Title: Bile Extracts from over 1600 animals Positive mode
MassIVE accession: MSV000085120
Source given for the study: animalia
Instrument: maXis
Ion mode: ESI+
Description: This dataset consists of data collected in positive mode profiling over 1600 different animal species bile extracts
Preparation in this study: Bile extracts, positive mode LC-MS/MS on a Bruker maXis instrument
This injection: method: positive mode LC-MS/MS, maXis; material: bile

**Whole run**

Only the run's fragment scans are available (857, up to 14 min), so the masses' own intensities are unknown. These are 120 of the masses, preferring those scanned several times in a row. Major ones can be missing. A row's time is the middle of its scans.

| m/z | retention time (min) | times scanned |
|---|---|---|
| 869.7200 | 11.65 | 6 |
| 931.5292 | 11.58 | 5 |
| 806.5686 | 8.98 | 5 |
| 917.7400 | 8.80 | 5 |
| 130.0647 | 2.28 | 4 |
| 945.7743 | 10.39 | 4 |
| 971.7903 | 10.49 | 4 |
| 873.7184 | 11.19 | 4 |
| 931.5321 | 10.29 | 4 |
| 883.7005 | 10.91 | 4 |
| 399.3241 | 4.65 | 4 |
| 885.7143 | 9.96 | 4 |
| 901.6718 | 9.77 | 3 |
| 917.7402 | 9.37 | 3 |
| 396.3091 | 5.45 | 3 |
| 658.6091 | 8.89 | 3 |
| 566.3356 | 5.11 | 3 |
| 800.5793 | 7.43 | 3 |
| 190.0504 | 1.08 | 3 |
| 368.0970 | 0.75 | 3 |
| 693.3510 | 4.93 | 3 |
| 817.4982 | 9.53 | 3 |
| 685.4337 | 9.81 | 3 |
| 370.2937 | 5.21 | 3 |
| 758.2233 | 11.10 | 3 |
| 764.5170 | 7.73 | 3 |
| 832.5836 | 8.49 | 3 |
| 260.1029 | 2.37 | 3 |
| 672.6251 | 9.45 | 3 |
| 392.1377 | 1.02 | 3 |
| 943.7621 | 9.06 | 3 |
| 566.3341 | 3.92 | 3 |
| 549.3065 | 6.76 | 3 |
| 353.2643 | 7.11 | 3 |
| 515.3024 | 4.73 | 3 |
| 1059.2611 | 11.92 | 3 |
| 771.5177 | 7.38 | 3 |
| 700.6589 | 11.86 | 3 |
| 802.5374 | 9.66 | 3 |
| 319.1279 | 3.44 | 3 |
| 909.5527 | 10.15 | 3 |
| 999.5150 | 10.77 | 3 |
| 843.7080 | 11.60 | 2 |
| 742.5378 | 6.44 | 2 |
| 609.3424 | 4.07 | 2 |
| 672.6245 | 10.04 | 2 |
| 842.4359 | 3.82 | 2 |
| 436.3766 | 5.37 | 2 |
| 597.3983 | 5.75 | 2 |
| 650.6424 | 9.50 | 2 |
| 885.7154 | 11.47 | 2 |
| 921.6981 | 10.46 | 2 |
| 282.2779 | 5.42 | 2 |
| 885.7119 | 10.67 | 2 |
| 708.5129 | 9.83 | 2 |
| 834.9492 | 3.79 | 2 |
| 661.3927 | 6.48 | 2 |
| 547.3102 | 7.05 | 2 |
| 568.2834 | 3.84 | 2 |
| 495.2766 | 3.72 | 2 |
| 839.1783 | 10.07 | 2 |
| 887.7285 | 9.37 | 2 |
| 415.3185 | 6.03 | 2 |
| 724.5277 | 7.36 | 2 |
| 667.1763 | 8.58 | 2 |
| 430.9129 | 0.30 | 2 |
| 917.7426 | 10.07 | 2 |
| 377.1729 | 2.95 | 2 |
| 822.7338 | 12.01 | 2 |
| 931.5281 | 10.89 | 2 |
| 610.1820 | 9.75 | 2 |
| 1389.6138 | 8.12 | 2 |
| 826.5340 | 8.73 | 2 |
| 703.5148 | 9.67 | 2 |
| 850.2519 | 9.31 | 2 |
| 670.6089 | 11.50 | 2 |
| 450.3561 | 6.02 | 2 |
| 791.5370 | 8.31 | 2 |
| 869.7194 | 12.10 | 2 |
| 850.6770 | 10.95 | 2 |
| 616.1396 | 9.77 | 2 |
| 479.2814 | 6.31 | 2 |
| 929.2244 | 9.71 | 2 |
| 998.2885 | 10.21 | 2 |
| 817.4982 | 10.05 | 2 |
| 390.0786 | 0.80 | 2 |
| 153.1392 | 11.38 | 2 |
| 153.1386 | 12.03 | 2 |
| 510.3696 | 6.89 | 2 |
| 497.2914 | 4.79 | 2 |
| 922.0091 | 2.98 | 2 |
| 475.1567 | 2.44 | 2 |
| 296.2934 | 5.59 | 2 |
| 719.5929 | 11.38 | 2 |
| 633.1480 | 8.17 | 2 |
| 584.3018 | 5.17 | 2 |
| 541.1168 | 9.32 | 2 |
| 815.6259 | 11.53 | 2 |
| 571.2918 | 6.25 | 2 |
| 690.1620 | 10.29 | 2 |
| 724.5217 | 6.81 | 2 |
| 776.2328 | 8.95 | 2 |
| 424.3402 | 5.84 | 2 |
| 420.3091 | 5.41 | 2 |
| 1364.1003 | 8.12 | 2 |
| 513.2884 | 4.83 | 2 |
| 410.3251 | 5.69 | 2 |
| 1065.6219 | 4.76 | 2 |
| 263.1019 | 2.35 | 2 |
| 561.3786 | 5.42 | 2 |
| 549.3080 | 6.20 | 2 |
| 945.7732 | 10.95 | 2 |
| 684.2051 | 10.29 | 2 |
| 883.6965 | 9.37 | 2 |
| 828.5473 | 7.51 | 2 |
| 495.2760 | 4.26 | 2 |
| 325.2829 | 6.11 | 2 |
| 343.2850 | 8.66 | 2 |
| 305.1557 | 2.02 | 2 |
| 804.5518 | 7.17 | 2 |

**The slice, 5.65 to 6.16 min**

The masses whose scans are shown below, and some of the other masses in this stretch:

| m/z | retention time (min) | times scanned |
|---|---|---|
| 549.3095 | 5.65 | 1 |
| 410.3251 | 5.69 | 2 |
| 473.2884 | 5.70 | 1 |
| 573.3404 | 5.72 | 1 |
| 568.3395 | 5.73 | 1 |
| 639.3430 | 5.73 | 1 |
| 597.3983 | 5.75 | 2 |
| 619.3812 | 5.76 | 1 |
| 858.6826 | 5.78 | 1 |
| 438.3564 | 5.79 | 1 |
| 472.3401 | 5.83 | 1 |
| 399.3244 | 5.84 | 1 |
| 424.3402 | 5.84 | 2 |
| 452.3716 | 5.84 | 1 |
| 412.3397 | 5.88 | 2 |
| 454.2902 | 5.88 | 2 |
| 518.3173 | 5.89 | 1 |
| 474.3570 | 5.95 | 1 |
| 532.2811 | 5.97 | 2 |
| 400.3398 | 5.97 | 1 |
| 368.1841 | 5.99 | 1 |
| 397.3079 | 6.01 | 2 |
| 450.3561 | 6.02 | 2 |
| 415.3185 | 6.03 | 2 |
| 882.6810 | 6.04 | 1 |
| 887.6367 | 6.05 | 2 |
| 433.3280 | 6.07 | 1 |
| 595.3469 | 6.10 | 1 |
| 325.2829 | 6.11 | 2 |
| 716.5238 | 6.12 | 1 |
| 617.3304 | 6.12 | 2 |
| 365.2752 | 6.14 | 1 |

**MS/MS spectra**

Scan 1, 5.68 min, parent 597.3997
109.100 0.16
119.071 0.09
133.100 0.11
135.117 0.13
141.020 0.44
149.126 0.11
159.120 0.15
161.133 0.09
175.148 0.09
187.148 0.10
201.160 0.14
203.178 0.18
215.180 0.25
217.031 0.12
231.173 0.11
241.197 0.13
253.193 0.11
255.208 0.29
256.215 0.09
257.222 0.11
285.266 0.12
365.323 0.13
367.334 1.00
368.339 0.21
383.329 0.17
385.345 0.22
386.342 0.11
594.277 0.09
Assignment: Ion formula probably C33H57O9+. Class: Steroids and steroid derivatives.
Annotated peaks: 109.100 = C8H13+; 119.071 = C5H11O3+; 133.100 = C10H13+; 135.117 = C10H15+; 161.133 = C12H17+; 175.148 = C13H19+; 187.148 = C14H19+; 203.178 = C15H23+; 215.180 = C16H23+; 231.173 = C16H23O+; 241.197 = C18H25+; 253.193 = C19H25+; 255.208 = C19H27+; 367.334 = C27H43+; 383.329 = C27H43O+; 385.345 = C27H45O+

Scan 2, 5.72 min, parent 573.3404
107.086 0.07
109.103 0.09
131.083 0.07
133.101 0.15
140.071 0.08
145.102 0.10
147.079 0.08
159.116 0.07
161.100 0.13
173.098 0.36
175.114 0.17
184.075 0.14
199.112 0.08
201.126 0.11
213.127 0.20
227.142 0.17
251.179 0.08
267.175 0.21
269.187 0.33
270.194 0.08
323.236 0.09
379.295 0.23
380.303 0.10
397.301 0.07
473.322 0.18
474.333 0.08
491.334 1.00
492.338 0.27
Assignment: Ion formula probably C33H49O8+.
Annotated peaks: 107.086 = C8H11+; 133.101 = C10H13+; 145.102 = C11H13+; 147.079 = C10H11O+; 159.116 = C12H15+; 199.112 = C14H15O+; 201.126 = C14H17O+; 213.127 = C15H17O+; 227.142 = C16H19O+; 251.179 = C19H23+; 267.175 = C19H23O+; 269.187 = C19H25O+; 323.236 = C23H31O+; 473.322 = C29H45O5+ (C4H4O3 lost); 491.334 = C29H47O6+ (C4H2O2 lost)

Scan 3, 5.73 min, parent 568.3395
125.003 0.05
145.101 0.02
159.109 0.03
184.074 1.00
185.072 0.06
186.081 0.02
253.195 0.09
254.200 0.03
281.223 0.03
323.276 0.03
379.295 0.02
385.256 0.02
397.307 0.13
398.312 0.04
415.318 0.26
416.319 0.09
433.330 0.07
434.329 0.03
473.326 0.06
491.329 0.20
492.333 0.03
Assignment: Likely the lipid LPC 22:6 (C30H50NO7P, [M+H]+).
Annotated peaks: 253.195 = C19H25+; 415.318 = C27H43O3+ (C3H8NO4P lost); 433.330 = C27H45O4+ (C3H6NO3P lost); 491.329 = C29H48O4P+ (CH3NO3 lost)

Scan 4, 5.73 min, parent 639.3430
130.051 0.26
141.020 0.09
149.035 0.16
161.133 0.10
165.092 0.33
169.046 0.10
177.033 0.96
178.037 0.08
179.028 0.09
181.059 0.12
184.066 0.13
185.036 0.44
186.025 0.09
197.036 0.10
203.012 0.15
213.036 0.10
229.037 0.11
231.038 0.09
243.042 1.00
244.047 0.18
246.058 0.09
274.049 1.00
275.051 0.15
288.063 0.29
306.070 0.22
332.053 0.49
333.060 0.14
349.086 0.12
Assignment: Small ions: 161.133 C12H17+.

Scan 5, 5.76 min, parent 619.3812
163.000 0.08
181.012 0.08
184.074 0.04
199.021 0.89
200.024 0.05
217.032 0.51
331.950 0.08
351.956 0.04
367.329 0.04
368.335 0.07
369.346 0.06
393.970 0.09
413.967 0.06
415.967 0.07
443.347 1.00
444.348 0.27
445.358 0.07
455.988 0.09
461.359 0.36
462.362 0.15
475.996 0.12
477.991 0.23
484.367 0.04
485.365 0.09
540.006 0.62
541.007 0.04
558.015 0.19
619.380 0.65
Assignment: Ion formula probably C33H56NaO9+.
Annotated peaks: 163.000 = C6H4NaO4+; 199.021 = C6H8NaO6+; 217.032 = C6H10NaO7+; 443.347 = C27H48NaO3+ (C6H8O6 lost); 485.365 = C31H49O4+; 619.380 = C33H56NaO9+ precursor

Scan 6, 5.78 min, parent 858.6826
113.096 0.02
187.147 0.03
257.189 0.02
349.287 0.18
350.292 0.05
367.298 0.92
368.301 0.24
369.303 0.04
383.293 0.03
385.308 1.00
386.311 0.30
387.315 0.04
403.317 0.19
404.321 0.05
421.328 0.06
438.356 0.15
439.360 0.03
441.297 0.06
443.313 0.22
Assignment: Likely formula C26H44O4 ([2M+NH4]+, ion C52H92NO8+). Class: Steroids and steroid derivatives. This ion alone may not settle the call.
Annotated peaks: 349.287 = C26H37+; 367.298 = C26H39O+; 385.308 = C26H41O2+; 403.317 = C26H43O3+; 421.328 = C26H45O4+; 438.356 = C26H48NO4+; 441.297 = C28H41O4+; 443.313 = C28H43O4+

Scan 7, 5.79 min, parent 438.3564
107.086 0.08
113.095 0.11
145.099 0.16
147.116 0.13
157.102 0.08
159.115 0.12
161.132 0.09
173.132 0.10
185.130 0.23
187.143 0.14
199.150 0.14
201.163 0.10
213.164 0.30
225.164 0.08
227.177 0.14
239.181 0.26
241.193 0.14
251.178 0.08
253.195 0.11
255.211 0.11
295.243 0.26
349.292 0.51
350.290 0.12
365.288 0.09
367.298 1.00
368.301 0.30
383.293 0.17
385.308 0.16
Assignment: Appears at about the same time as scan 6, and together they fit one molecule, C26H44O4, as [2M+NH4]+ there and [M+NH4]+ here. That would make the ion C26H48NO4+.
Annotated peaks: 107.086 = C8H11+; 113.095 = C7H13O+; 145.099 = C11H13+; 147.116 = C11H15+; 157.102 = C12H13+; 159.115 = C12H15+; 161.132 = C12H17+; 173.132 = C13H17+; 185.130 = C14H17+; 201.163 = C15H21+; 213.164 = C16H21+; 225.164 = C17H21+; 239.181 = C18H23+; 349.292 = C26H37+; 367.298 = C26H39O+; 385.308 = C26H41O2+ (2 H2O + NH3 lost)
Structure candidates for C26H44O4 [M+NH4]+, most likely first: 8% CCC(=O)CCC(C)C1CCC2C3C(O)CC4CC(O)CCC4(C)C3CC(O)C12C; 7% CC(=O)CCC(C)C1CCC2C3C(O)CC4(C)CC(O)CCC4(C)C3CC(O)C12C; 85% none of these

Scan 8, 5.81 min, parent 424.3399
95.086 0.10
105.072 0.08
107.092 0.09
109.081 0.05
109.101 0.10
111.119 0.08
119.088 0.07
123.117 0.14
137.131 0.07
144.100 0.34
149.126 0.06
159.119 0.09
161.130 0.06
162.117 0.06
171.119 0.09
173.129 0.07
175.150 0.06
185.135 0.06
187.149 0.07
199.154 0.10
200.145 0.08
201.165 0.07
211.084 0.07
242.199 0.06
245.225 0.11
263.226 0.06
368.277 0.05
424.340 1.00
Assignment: Ion formula probably C25H46NO4+. A better scan would help confirm this.

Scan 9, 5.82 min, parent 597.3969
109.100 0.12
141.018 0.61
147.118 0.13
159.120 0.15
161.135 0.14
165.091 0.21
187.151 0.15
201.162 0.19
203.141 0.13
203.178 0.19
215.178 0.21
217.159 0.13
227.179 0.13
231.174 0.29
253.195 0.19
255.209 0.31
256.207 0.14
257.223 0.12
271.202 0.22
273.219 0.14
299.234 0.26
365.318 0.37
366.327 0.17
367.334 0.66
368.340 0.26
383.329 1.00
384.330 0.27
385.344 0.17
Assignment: Ion formula probably C33H57O9+.
Annotated peaks: 109.100 = C8H13+; 141.018 = C6H5O4+; 147.118 = C11H15+; 165.091 = C10H13O2+; 201.162 = C15H21+; 203.178 = C15H23+; 215.178 = C16H23+; 217.159 = C15H21O+; 227.179 = C17H23+; 231.174 = C16H23O+; 253.195 = C19H25+; 255.209 = C19H27+; 273.219 = C19H29O+; 299.234 = C21H31O+; 367.334 = C27H43+; 383.329 = C27H43O+; 385.344 = C27H45O+

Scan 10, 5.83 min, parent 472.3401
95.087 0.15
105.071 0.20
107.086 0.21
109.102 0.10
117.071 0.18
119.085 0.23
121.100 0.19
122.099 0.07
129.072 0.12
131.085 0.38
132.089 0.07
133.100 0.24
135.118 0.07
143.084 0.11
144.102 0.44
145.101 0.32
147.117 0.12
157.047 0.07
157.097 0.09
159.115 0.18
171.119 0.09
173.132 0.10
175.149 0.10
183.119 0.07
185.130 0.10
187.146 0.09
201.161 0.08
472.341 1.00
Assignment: Composition C29H46NO4+; not identified further.
Annotated peaks: 95.087 = C7H11+; 105.071 = C8H9+; 107.086 = C8H11+; 109.102 = C8H13+; 117.071 = C9H9+; 119.085 = C9H11+; 121.100 = C9H13+; 131.085 = C10H11+; 133.100 = C10H13+; 143.084 = C11H11+; 144.102 = C7H14NO2+; 145.101 = C11H13+; 147.117 = C11H15+; 159.115 = C12H15+; 173.132 = C13H17+; 175.149 = C13H19+; 185.130 = C14H17+; 472.341 = C29H46NO4+ precursor

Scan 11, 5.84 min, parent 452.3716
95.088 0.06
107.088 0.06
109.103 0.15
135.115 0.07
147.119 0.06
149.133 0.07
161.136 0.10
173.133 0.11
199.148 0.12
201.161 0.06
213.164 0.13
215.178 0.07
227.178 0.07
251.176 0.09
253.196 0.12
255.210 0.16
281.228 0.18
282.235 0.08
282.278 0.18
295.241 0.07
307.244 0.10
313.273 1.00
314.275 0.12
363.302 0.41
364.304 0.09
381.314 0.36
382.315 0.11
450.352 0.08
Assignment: Likely formula C27H46O4 ([M+NH4]+, ion C27H50NO4+). Class: Steroids and steroid derivatives.
Annotated peaks: 149.133 = C11H17+; 173.133 = C13H17+; 199.148 = C15H19+; 213.164 = C16H21+; 215.178 = C16H23+; 227.178 = C17H23+; 282.278 = C18H36NO+ (C9H14O3 lost); 313.273 = C19H37O3+ (C8H13NO lost); 363.302 = C27H39+; 381.314 = C27H41O+

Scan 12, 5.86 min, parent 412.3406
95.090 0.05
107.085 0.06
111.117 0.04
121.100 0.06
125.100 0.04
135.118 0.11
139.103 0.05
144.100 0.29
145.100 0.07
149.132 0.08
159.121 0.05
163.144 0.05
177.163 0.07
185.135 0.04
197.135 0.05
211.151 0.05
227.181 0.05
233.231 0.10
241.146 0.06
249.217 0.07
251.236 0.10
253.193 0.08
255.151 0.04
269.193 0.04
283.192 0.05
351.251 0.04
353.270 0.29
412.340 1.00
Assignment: Ion formula probably C24H46NO4+.

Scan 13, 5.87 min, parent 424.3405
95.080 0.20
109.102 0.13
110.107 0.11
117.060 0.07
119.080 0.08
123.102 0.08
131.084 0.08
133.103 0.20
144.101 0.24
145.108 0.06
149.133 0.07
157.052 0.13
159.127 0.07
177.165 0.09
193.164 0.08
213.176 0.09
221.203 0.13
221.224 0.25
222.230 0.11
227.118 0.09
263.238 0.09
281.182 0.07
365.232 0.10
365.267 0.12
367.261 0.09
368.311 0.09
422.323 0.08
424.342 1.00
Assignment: Ion formula probably C25H46NO4+. A better scan would help confirm this.

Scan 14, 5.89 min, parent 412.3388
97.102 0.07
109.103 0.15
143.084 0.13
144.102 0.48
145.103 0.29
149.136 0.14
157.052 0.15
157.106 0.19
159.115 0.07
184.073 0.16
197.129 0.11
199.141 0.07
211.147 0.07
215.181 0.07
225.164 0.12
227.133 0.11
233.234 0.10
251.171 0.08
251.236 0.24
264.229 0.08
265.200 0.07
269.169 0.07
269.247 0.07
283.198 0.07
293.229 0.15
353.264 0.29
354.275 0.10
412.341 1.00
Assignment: Precursor loses C3H9N to 353.264. Small ions: 97.102 C7H13+.

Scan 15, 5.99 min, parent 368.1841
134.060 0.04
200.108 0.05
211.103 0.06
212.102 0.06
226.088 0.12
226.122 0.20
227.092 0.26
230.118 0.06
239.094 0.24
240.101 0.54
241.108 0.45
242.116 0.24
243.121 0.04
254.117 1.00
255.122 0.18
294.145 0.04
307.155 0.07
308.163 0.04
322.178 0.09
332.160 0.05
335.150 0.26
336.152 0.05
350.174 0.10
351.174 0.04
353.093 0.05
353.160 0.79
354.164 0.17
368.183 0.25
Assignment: Composition C22H26NO4+; not identified further.
Annotated peaks: 200.108 = C13H14NO+ (C9H12O3 lost); 226.088 = C14H12NO2+ (C8H14O2 lost); 226.122 = C15H16NO+ (C7H10O3 lost); 230.118 = C14H16NO2+ (C8H10O2 lost); 240.101 = C15H14NO2+ (C7H12O2 lost); 242.116 = C15H16NO2+ (C7H10O2 lost); 254.117 = C16H16NO2+ (C6H10O2 lost); 322.178 = C21H24NO2+ (CH2O2 lost); 350.174 = C22H24NO3+ (H2O lost); 368.183 = C22H26NO4+ precursor

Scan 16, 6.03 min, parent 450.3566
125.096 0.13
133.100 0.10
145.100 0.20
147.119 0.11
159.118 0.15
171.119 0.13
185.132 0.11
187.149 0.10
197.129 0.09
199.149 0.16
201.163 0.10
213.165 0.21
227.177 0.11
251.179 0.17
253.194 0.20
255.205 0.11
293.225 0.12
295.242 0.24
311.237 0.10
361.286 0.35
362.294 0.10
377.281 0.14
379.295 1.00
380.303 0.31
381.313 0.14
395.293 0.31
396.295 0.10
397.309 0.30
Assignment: Likely formula C27H44O4 ([M+NH4]+, ion C27H48NO4+). Class: Steroids and steroid derivatives.
Annotated peaks: 125.096 = C8H13O+; 133.100 = C10H13+; 145.100 = C11H13+; 159.118 = C12H15+; 185.132 = C14H17+; 187.149 = C14H19+; 199.149 = C15H19+; 201.163 = C15H21+; 213.165 = C16H21+; 227.177 = C17H23+; 361.286 = C27H37+; 379.295 = C27H39O+; 397.309 = C27H41O2+ (2 H2O + NH3 lost)
Structure candidates for C27H44O4 [M+NH4]+, most likely first: 11% C=C(C)C(=O)CCC(C)C1CCC2C3C(O)CC4CC(O)CCC4(C)C3CC(O)C12C (in silico); 89% none of these

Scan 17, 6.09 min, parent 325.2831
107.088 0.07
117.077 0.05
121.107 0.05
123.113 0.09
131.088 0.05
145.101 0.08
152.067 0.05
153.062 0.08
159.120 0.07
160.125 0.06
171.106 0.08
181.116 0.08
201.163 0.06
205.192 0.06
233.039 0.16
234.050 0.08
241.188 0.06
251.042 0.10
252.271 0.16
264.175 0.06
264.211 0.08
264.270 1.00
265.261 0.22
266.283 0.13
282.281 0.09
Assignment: Likely formula C19H38N2O3 ([M+H-H2O]+, ion C19H37N2O2+). A better scan would help confirm this.
Annotated peaks: 145.101 = C11H13+; 205.192 = C10H25N2O2+ (C9H12 lost); 264.270 = C18H34N+ (CH3NO2 lost); 265.261 = C17H33N2+ (C2H4O2 lost); 266.283 = C18H36N+ (CHNO2 lost); 282.281 = C18H36NO+ (HNCO lost)
Structure candidates for C19H38N2O3 [M+H-H2O]+, most likely first: 17% CCCCCCCCCCCCCC=CC(O)C(CO)NC(N)=O (in silico); 83% none of these

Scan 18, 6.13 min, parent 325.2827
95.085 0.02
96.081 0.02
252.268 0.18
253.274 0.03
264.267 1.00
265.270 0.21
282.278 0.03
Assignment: Composition C19H37N2O2+; not identified further.
Annotated peaks: 252.268 = C17H34N+ (C2H3NO2 lost); 264.267 = C18H34N+ (CH3NO2 lost)

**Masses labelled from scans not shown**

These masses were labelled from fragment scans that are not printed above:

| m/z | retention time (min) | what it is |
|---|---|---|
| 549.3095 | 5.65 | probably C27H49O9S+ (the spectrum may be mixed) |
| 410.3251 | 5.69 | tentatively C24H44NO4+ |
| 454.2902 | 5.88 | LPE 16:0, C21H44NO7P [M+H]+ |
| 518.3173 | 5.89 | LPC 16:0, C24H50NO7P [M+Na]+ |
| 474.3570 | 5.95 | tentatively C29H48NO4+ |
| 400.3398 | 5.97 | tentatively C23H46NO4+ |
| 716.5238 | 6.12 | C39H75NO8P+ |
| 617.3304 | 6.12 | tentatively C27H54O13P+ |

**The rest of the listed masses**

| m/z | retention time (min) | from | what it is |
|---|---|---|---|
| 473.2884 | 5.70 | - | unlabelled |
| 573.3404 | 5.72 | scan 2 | tentatively C33H49O8+ |
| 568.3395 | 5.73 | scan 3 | likely LPC 22:6, C30H50NO7P [M+H]+ |
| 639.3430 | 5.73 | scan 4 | unlabelled |
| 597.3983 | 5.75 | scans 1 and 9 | tentatively C33H57O9+ |
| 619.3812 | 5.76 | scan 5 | tentatively C33H56NaO9+ |
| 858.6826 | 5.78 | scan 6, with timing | probably [2M+NH4]+ of the molecule that gives 438.3564 (C26H44O4) |
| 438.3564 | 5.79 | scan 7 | probably C26H44O4 [M+NH4]+ |
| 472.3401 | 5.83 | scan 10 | C29H46NO4+ |
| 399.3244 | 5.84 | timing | probably [M+H-2H2O]+ of the molecule that gives 452.3716 (C27H46O4) |
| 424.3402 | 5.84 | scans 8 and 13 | tentatively C25H46NO4+ |
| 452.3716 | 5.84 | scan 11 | probably C27H46O4 [M+NH4]+ |
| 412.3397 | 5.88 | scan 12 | tentatively C24H46NO4+ |
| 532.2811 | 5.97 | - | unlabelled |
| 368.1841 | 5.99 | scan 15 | C22H26NO4+ |
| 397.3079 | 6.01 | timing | probably [M+H-2H2O]+ of the molecule that gives 450.3561 (C27H44O4) |
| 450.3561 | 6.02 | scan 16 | probably C27H44O4 [M+NH4]+ |
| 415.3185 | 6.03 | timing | probably [M+H-H2O]+ of the molecule that gives 450.3561 (C27H44O4) |
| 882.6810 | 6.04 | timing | probably [2M+NH4]+ of the molecule that gives 450.3561 (C27H44O4) |
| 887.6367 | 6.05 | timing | probably [2M+Na]+ of the molecule that gives 450.3561 (C27H44O4) |
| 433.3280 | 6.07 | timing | probably [M+H]+ of the molecule that gives 450.3561 (C27H44O4) |
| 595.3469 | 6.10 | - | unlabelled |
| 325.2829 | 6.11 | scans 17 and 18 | probably C19H38N2O3 [M+H-H2O]+ |
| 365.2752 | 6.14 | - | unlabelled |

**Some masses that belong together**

- At 5.79 min, 2 masses probably come from one molecule, C26H44O4: 438.3564 [M+NH4]+ and 858.6826 [2M+NH4]+.
- At 5.84 min, 2 masses probably come from one molecule, C27H46O4: 452.3716 [M+NH4]+ and 399.3244 [M+H-2H2O]+.
- At 6.02 min, 6 masses probably come from one molecule, C27H44O4: 450.3561 [M+NH4]+, 433.3280 [M+H]+, 415.3185 [M+H-H2O]+, 397.3079 [M+H-2H2O]+, 887.6367 [2M+Na]+ and 882.6810 [2M+NH4]+.